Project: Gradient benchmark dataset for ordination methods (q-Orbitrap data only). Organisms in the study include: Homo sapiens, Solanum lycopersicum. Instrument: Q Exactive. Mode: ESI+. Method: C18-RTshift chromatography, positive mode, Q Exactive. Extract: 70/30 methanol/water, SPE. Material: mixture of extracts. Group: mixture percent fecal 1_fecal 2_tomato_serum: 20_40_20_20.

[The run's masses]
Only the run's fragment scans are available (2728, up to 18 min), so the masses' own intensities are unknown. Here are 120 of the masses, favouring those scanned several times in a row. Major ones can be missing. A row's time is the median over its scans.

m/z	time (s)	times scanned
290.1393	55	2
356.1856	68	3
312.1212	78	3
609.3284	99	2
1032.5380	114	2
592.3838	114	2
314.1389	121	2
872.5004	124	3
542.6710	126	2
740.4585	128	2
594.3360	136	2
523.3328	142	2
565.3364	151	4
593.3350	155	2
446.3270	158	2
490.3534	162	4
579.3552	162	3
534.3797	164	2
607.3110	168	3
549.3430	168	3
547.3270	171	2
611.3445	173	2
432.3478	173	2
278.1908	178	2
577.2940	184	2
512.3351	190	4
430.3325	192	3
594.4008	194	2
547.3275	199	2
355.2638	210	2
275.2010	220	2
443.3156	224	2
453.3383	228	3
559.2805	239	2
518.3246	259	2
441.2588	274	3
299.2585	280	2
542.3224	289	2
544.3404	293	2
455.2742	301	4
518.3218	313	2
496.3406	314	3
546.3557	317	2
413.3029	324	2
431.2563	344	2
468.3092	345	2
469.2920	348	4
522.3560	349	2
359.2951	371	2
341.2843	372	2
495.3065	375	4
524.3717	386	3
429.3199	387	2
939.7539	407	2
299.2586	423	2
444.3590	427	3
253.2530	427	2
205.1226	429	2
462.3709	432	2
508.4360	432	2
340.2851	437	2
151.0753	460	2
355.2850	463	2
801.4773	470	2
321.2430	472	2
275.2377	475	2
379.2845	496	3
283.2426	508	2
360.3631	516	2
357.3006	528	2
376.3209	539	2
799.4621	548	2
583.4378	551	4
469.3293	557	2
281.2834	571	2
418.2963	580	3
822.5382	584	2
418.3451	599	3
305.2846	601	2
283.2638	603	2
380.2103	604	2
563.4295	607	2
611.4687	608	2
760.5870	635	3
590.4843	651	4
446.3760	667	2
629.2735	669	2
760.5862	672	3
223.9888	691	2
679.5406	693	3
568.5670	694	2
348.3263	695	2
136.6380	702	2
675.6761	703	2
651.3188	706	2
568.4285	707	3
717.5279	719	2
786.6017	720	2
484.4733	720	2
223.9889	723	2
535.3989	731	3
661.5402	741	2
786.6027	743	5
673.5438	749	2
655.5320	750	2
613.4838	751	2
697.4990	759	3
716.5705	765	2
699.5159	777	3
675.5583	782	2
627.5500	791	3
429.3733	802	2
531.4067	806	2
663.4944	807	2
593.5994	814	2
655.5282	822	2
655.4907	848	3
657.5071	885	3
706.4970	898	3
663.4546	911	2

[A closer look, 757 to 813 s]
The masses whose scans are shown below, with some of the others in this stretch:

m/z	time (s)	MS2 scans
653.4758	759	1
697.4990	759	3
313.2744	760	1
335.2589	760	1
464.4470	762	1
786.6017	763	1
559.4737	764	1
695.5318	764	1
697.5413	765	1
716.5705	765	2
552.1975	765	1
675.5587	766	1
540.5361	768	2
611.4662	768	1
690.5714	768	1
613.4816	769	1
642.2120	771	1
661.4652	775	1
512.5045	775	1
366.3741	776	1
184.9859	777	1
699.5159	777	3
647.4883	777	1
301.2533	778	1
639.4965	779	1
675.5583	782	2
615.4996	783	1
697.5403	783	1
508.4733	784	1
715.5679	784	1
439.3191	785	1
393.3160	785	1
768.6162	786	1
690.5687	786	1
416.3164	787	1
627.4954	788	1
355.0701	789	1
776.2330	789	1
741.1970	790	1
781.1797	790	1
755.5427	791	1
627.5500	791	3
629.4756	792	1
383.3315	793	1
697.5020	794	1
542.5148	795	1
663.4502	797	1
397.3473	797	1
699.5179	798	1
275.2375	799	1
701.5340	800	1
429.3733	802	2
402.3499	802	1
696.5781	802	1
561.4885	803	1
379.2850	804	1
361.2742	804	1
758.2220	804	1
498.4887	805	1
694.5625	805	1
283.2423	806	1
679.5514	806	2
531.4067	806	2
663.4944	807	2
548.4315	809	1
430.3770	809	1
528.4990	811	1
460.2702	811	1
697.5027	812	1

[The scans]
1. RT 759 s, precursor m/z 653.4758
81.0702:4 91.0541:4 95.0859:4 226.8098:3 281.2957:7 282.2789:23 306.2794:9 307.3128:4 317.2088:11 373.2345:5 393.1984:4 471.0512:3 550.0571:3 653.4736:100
Best ion formula, uncertain: C39H66NaO6+. The call may need more than this one scan.

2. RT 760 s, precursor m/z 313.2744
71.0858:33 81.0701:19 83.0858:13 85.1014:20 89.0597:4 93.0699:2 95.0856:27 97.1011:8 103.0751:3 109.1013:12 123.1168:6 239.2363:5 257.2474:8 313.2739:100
Composition C19H37O3+; not identified further.
Peak assignments:
  71.0858: C5H11+
  81.0701: C6H9+
  83.0858: C6H11+
  85.1014: C6H13+
  93.0699: C7H9+
  95.0856: C7H11+
  97.1011: C7H13+
  103.0751: C5H11O2+
  109.1013: C8H13+
  123.1168: C9H15+
  239.2363: C16H31O+ (loss of C3H6O2)
  257.2474: C16H33O2+ (loss of C3H4O)
  313.2739: precursor

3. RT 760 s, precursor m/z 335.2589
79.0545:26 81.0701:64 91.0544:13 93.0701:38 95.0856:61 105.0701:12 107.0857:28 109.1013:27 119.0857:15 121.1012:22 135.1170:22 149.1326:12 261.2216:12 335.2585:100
Composition C21H35O3+; not identified further.
Peak assignments:
  79.0545: C6H7+
  81.0701: C6H9+
  91.0544: C7H7+
  93.0701: C7H9+
  95.0856: C7H11+
  105.0701: C8H9+
  107.0857: C8H11+
  109.1013: C8H13+
  119.0857: C9H11+
  149.1326: C11H17+
  261.2216: C18H29O+ (loss of C3H6O2)
  335.2585: precursor

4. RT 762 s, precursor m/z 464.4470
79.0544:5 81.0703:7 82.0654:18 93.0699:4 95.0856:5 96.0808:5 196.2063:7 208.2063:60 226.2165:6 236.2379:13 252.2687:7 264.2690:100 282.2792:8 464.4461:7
Cer 30:1;O2, C30H59NO3, [M+H-H2O]+; ceramide by its class-specific fragments. Sum composition; the individual chains are not resolved.
Peak assignments:
  79.0544: C6H7+
  81.0703: C6H9+
  82.0654: C5H8N+
  93.0699: C7H9+
  95.0856: C7H11+
  96.0808: C6H10N+
  196.2063: C13H26N+
  208.2063: C14H26N+
  226.2165: C14H28NO+
  236.2379: C16H30N+
  252.2687: C17H34N+
  264.2690: C18H34N+
  282.2792: C18H36NO+
  464.4461: precursor

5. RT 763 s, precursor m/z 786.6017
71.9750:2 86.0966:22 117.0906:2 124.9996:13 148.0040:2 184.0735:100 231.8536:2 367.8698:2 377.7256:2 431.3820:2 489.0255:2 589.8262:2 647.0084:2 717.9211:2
Level 3: PC 36:2 | C44H84NO8P | [M+H]+. Only the total of carbons and double bonds is known.
Peak assignments:
  86.0966: C5H12N+
  124.9996: C2H6O4P+
  184.0735: C5H15NO4P+

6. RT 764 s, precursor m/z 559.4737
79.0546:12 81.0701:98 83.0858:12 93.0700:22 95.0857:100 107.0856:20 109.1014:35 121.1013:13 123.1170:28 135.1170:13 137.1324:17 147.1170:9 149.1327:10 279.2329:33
Best ion formula, uncertain: C36H63O4+.
Peak assignments:
  79.0546: C6H7+
  81.0701: C6H9+
  83.0858: C6H11+
  93.0700: C7H9+
  95.0857: C7H11+
  107.0856: C8H11+
  109.1014: C8H13+
  123.1170: C9H15+
  137.1324: C10H17+
  147.1170: C11H15+
  149.1327: C11H17+
  279.2329: C18H31O2+

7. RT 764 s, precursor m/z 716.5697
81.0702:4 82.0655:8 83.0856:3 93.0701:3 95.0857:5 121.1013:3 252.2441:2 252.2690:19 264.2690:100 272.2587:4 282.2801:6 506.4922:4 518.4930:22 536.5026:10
Probably HexCer 34:1;O3, C40H77NO9, as [M+H]+.
Peak assignments:
  82.0655: C5H8N+
  95.0857: C7H11+
  252.2690: C17H34N+
  264.2690: C18H34N+
  272.2587: C16H34NO2+
  282.2801: C18H36NO+
  506.4922: C33H64NO2+
  518.4930: C34H64NO2+
  536.5026: C34H66NO3+

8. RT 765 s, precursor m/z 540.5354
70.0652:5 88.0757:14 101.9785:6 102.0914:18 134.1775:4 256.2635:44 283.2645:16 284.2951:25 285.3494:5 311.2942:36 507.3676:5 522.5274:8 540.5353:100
Composition C34H70NO3+; not identified further.
Peak assignments:
  70.0652: C4H8N+
  88.0757: C4H10NO+
  102.0914: C5H12NO+
  256.2635: C16H34NO+
  283.2645: C18H35O2+
  284.2951: C18H38NO+
  311.2942: C20H39O2+
  540.5353: precursor

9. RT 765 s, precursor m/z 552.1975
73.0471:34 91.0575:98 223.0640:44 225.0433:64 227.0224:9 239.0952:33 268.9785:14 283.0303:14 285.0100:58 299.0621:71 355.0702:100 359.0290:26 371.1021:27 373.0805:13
Reads as siloxane background ion.

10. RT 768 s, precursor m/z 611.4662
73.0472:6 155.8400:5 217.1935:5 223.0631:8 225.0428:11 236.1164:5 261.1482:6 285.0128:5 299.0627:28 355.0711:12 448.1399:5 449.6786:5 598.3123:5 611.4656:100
Reads as siloxane background ion.

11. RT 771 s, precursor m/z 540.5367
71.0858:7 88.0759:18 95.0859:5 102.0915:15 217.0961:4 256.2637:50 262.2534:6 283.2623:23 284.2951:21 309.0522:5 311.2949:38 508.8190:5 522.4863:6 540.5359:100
Composition C34H70NO3+; not identified further.
Peak assignments:
  71.0858: C5H11+
  88.0759: C4H10NO+
  95.0859: C7H11+
  102.0915: C5H12NO+
  256.2637: C16H34NO+
  262.2534: C18H32N+
  284.2951: C18H38NO+
  311.2949: C20H39O2+
  540.5359: precursor

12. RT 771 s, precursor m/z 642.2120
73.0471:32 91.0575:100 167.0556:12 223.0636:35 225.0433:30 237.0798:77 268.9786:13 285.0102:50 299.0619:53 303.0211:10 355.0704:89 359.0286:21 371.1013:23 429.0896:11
Reads as siloxane background ion.

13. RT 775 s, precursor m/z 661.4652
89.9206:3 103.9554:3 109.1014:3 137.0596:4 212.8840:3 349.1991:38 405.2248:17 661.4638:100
C37H66NaO8+; most likely C37H66O8 as [M+Na]+. No structure assigned.
Peak assignments:
  109.1014: C8H13+
  137.0596: C8H9O2+
  349.1991: C18H30NaO5+
  405.2248: C21H34NaO6+
  661.4638: precursor
Ranked candidates for C37H66O8 [M+Na]+:
  CCCCCC(O)C=CC1C(O)CC(O)C1CC=CCC(=O)OCC(O)COC(=O)CCCCCCCCCCCCC(C)C, p=16%
  CCCCCCCCCCCCCCCC(=O)OCC(O)COC(=O)CC=CCC1C(O)CC(O)C1C=CC(O)CCCCC, p=9%
  CCCCCC(O)C=CC1C(O)CC(O)C1CC=CCC(=O)OC(CO)COC(=O)CCCCCCCCCCCCC(C)C, p=3%
  CCCCCCCCCCCCCCCC(=O)OCC(CO)OC(=O)CC=CCC1C(O)CC(O)C1C=CC(O)CCCCC, p=3%
  not listed, p=69%

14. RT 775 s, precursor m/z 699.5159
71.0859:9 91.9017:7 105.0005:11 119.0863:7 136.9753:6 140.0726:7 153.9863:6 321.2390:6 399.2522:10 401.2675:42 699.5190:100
Small ions: 119.0863 C9H11+, 71.0859 C5H11+.

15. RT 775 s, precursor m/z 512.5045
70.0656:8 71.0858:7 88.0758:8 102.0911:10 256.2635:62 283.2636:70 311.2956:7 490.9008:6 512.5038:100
Composition C32H66NO3+; not identified further.
Peak assignments:
  70.0656: C4H8N+
  71.0858: C5H11+
  88.0758: C4H10NO+
  102.0911: C5H12NO+
  256.2635: C16H34NO+
  283.2636: C18H35O2+
  311.2956: C20H39O2+
  512.5038: precursor

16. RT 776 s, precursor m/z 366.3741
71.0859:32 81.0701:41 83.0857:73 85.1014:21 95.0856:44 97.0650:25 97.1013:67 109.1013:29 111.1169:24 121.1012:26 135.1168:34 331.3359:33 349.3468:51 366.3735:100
C24H48NO+; most likely C24H47NO as [M+H]+. No structure assigned.
Peak assignments:
  71.0859: C5H11+
  81.0701: C6H9+
  83.0857: C6H11+
  85.1014: C6H13+
  95.0856: C7H11+
  97.0650: C6H9O+
  97.1013: C7H13+
  109.1013: C8H13+
  111.1169: C8H15+
  331.3359: C24H43+ (loss of H2O + NH3)
  349.3468: C24H45O+ (loss of NH3)
  366.3735: precursor

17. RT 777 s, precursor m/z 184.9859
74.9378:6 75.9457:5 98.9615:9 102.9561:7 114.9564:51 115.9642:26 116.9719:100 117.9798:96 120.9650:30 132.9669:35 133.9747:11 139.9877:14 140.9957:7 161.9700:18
Reads as inorganic or metal-containing ion.

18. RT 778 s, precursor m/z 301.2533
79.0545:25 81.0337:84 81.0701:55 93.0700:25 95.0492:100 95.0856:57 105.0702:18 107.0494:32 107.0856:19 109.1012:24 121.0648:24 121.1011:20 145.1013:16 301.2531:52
Composition C21H33O+; not identified further.
Peak assignments:
  79.0545: C6H7+
  81.0337: C5H5O+
  81.0701: C6H9+
  93.0700: C7H9+
  95.0492: C6H7O+
  95.0856: C7H11+
  105.0702: C8H9+
  107.0494: C7H7O+
  107.0856: C8H11+
  109.1012: C8H13+
  121.0648: C8H9O+
  145.1013: C11H13+
  301.2531: precursor
Ranked candidates:
  2-[(1E,8Z,11Z)-heptadeca-1,8,11-trienyl]furan, CCCCCC=CCC=CCCCCCC=Cc1ccco1 as [M+H]+, p=44%
  1,4-Epoxy-16-hydroxyheneicos-1,3,12,14-tetraene, CCCCCC(O)C=CC=CCCCCCCCc1ccco1 as [M+H-H2O]+, p=9%
  not listed, p=47%

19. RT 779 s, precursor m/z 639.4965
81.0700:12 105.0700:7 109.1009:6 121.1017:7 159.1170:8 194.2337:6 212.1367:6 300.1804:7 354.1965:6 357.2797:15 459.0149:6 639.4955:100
Best ion formula, uncertain: C39H68NaO5+. This ion alone may not settle the call.
Peak assignments:
  81.0700: C6H9+
  105.0700: C8H9+
  109.1009: C8H13+
  159.1170: C12H15+
  357.2797: C24H37O2+
  639.4955: precursor

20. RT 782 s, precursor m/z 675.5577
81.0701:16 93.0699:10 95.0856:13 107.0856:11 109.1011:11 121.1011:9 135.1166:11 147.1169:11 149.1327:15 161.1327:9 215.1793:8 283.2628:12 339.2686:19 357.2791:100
Best ion formula, uncertain: C42H75O6+.
Peak assignments:
  81.0701: C6H9+
  93.0699: C7H9+
  95.0856: C7H11+
  107.0856: C8H11+
  109.1011: C8H13+
  147.1169: C11H15+
  149.1327: C11H17+
  161.1327: C12H17+
  215.1793: C16H23+
  283.2628: C18H35O2+
  339.2686: C24H35O+
  357.2791: C24H37O2+

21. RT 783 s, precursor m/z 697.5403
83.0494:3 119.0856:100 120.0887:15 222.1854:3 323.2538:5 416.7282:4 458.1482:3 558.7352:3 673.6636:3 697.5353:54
C42H74NaO6+; most likely C42H74O6 as [M+Na]+. No structure assigned. This ion alone may not settle the call.
Peak assignments:
  119.0856: C9H11+
  697.5353: precursor

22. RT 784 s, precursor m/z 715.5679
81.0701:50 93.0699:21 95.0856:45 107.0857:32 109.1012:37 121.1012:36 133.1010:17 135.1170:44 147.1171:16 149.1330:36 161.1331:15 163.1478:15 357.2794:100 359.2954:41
Candidate ion formulas, none certain: C48H75O4+ 0.59. The first would be C48H74O4 as [M+H]+. Assuming C48H75O4+: peaks explained: 359.2954 C24H39O2+, 357.2794 C24H37O2+, 163.1478 C12H19+, 161.1331 C12H17+, 149.1330 C11H17+, 147.1171 C11H15+, 109.1012 C8H13+, 107.0857 C8H11+, 95.0856 C7H11+, 93.0699 C7H9+, 81.0701 C6H9+.

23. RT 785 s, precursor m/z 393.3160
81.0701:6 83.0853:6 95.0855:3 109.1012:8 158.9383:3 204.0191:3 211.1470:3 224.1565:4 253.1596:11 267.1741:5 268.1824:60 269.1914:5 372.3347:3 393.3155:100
Best ion formula, uncertain: C28H41O+.
Peak assignments:
  81.0701: C6H9+
  83.0853: C6H11+
  95.0855: C7H11+
  109.1012: C8H13+
  253.1596: C18H21O+
  267.1741: C19H23O+
  268.1824: C19H24O+•
  269.1914: C19H25O+
  393.3155: precursor

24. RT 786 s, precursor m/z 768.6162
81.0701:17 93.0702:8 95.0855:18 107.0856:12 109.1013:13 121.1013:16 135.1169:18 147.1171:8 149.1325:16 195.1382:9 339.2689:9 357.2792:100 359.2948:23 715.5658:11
Tentatively CC(CCC(=O)O)C1CCC2C3CCC4CC(OC(=O)CCC(C)C5CCC6C7C(O)CC8CC(O)CCC8(C)C7CCC56C)CCC4(C)C3CCC12C or a related isomer (C48H78O6, [M+NH4]+).
Peak assignments:
  81.0701: C6H9+
  93.0702: C7H9+
  95.0855: C7H11+
  107.0856: C8H11+
  109.1013: C8H13+
  147.1171: C11H15+
  149.1325: C11H17+
  195.1382: C12H19O2+
  339.2689: C24H35O+
  357.2792: C24H37O2+
  359.2948: C24H39O2+
  715.5658: C48H75O4+ (loss of 2 H2O + NH3)
Ranked candidates for C48H78O6 [M+NH4]+:
  CC(CCC(=O)O)C1CCC2C3CCC4CC(OC(=O)CCC(C)C5CCC6C7C(O)CC8CC(O)CCC8(C)C7CCC56C)CCC4(C)C3CCC12C, p=6%
  CC(CCC(=O)O)C1CCC2C3CCC4CC(OC(=O)CCC(C)C5CCC6C7CC(O)C8CC(O)CCC8(C)C7CCC56C)CCC4(C)C3CCC12C, p=5%
  CC(CCC(=O)OC1CCC2(C)C(C1)CC(O)C1C2CCC2(C)C(C(C)CCC(=O)O)CCC12)C1CCC2C3C(O)CC4CCCCC4(C)C3CCC12C, p=4%
  not listed, p=85%

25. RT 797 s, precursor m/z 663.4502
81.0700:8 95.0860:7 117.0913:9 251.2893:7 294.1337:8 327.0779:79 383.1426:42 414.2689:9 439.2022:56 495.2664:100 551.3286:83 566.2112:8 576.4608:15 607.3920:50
Small ions: 117.0913 C6H13O2+, 95.0860 C7H11+, 81.0700 C6H9+.

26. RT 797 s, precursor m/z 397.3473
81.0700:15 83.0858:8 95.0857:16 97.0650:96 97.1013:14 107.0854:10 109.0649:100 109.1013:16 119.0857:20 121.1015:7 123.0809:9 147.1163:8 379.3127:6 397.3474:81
C28H45O+; most likely C28H44O as [M+H]+. No structure assigned.
Peak assignments:
  81.0700: C6H9+
  83.0858: C6H11+
  95.0857: C7H11+
  97.0650: C6H9O+
  97.1013: C7H13+
  107.0854: C8H11+
  109.0649: C7H9O+
  109.1013: C8H13+
  119.0857: C9H11+
  123.0809: C8H11O+
  147.1163: C11H15+
  397.3474: precursor

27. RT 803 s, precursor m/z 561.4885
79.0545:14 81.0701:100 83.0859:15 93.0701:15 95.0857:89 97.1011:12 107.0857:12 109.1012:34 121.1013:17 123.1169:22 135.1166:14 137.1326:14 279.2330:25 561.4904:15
Composition C36H65O4+; not identified further.
Peak assignments:
  79.0545: C6H7+
  81.0701: C6H9+
  83.0859: C6H11+
  93.0701: C7H9+
  95.0857: C7H11+
  97.1011: C7H13+
  107.0857: C8H11+
  109.1012: C8H13+
  123.1169: C9H15+
  137.1326: C10H17+
  279.2330: C18H31O2+
  561.4904: precursor

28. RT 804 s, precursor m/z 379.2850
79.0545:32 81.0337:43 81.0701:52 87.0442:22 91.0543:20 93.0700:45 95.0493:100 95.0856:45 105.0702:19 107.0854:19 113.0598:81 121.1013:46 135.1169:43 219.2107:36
Tentatively Persenone A, CCCCCC=CCC=CCCCCCC=CC(=O)CC(O)COC(C)=O or a related isomer (C23H38O4, [M+H]+).
Peak assignments:
  79.0545: C6H7+
  81.0337: C5H5O+
  81.0701: C6H9+
  87.0442: C4H7O2+
  91.0543: C7H7+
  93.0700: C7H9+
  95.0493: C6H7O+
  95.0856: C7H11+
  105.0702: C8H9+
  107.0854: C8H11+
  113.0598: C6H9O2+
  219.2107: C16H27+
Ranked candidates for C23H38O4 [M+H]+:
  Persenone A, CCCCCC=CCC=CCCCCCC=CC(=O)CC(O)COC(C)=O, p=31%
  not listed, p=69%

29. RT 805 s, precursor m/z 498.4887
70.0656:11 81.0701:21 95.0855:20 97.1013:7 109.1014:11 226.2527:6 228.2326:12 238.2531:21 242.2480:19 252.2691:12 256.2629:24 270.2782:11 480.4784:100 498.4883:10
C31H64NO3+; most likely C31H63NO3 as [M+H]+. No structure assigned.
Peak assignments:
  70.0656: C4H8N+
  81.0701: C6H9+
  95.0855: C7H11+
  97.1013: C7H13+
  109.1014: C8H13+
  226.2527: C15H32N+
  228.2326: C14H30NO+
  238.2531: C16H32N+
  242.2480: C15H32NO+
  252.2691: C17H34N+
  256.2629: C16H34NO+
  480.4784: C31H62NO2+ (loss of H2O)
  498.4883: precursor

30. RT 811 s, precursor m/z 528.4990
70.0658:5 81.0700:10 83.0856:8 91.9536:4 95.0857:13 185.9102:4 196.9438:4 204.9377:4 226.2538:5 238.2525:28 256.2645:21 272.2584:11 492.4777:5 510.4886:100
C32H66NO4+; most likely C32H65NO4 as [M+H]+. No structure assigned. Class: Sphingolipids.
Peak assignments:
  70.0658: C4H8N+
  81.0700: C6H9+
  83.0856: C6H11+
  95.0857: C7H11+
  226.2538: C15H32N+
  238.2525: C16H32N+
  256.2645: C16H34NO+
  272.2584: C16H34NO2+
  492.4777: C32H62NO2+ (loss of 2 H2O)
  510.4886: C32H64NO3+ (loss of H2O)

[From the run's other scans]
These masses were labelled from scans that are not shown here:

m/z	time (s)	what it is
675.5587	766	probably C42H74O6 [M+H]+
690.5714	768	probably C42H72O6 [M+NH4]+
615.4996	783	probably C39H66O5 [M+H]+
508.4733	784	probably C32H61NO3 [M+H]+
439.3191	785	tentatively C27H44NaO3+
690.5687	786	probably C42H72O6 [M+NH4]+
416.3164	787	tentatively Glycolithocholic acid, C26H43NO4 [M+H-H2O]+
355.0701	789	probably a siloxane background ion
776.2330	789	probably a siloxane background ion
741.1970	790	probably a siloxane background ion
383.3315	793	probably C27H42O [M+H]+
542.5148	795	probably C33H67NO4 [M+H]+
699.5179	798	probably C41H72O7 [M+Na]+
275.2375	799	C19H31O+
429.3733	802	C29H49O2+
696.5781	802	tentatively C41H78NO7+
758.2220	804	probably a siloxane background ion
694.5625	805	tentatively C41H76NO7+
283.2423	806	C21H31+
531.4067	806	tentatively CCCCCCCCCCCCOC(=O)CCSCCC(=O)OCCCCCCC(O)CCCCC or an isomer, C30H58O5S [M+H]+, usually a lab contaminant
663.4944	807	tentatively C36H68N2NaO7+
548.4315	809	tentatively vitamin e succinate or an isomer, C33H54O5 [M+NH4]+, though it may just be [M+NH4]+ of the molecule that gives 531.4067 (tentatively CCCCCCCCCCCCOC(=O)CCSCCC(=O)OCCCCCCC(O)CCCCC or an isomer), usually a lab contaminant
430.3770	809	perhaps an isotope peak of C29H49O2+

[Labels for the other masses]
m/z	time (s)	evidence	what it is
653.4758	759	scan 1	tentatively C39H66NaO6+
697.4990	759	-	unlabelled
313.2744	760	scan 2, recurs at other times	C19H37O3+ (perhaps background, or a peak's tail)
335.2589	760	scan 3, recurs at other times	C21H35O3+ (perhaps background, or a peak's tail)
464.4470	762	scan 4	Cer 30:1;O2, C30H59NO3 [M+H-H2O]+
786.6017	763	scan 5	PC 36:2, C44H84NO8P [M+H]+
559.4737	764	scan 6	tentatively C36H63O4+
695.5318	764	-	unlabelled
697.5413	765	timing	probably [M+Na]+ of the molecule that gives 675.5587 (C42H74O6)
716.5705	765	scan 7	likely HexCer 34:1;O3, C40H77NO9 [M+H]+
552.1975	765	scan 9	probably a siloxane background ion
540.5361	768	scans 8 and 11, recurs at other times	C34H70NO3+ (perhaps background, or a peak's tail)
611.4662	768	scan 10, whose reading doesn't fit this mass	unlabelled
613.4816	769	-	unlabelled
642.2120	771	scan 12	probably a siloxane background ion
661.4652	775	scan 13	probably C37H66O8 [M+Na]+
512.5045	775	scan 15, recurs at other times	C32H66NO3+ (perhaps background, or a peak's tail)
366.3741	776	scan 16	probably C24H47NO [M+H]+
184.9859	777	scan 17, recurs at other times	probably an inorganic or metal-containing ion (perhaps background, or a peak's tail)
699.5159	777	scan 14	unlabelled
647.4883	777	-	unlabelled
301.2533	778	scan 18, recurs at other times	C21H33O+ (perhaps background, or a peak's tail)
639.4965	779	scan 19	tentatively C39H68NaO5+
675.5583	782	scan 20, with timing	probably [M+H]+ of the molecule that gives 697.5403 (C42H74O6)
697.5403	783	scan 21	probably C42H74O6 [M+Na]+
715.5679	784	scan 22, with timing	probably [M+H-2H2O]+ of the molecule that gives 768.6162 (C48H78O6)
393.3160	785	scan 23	tentatively C28H41O+
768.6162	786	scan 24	tentatively CC(CCC(=O)O)C1CCC2C3CCC4CC(OC(=O)CCC(C)C5CCC6C7C(O)CC8CC(O)CCC8(C)C7CCC56C)CCC4(C)C3CCC12C or an isomer, C48H78O6 [M+NH4]+
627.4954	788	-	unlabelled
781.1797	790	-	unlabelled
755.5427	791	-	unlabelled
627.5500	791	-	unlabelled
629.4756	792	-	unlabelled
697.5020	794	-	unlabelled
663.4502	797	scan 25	unlabelled
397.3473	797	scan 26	probably C28H44O [M+H]+
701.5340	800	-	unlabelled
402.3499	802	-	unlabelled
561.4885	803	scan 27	C36H65O4+
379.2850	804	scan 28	tentatively Persenone A or an isomer, C23H38O4 [M+H]+
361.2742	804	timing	probably [M+H-H2O]+ of the molecule that gives 379.2850 (tentatively Persenone A or an isomer)
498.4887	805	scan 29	probably C31H63NO3 [M+H]+
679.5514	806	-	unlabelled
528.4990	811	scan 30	probably C32H65NO4 [M+H]+
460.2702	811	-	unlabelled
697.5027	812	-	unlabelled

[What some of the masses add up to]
- At 766 s, 2 masses probably come from one molecule, C42H74O6: 675.5587 [M+H]+ and 697.5413 [M+Na]+.
- At 783 s, 2 masses probably come from one molecule, C42H74O6: 697.5403 [M+Na]+ and 675.5583 [M+H]+.
- At 786 s, 2 masses probably come from one molecule, tentatively CC(CCC(=O)O)C1CCC2C3CCC4CC(OC(=O)CCC(C)C5CCC6C7C(O)CC8CC(O)CCC8(C)C7CCC56C)CCC4(C)C3CCC12C or an isomer (C48H78O6): 768.6162 [M+NH4]+ and 715.5679 [M+H-2H2O]+.
- At 804 s, 2 masses probably come from one molecule, tentatively Persenone A or an isomer (C23H38O4): 379.2850 [M+H]+ and 361.2742 [M+H-H2O]+.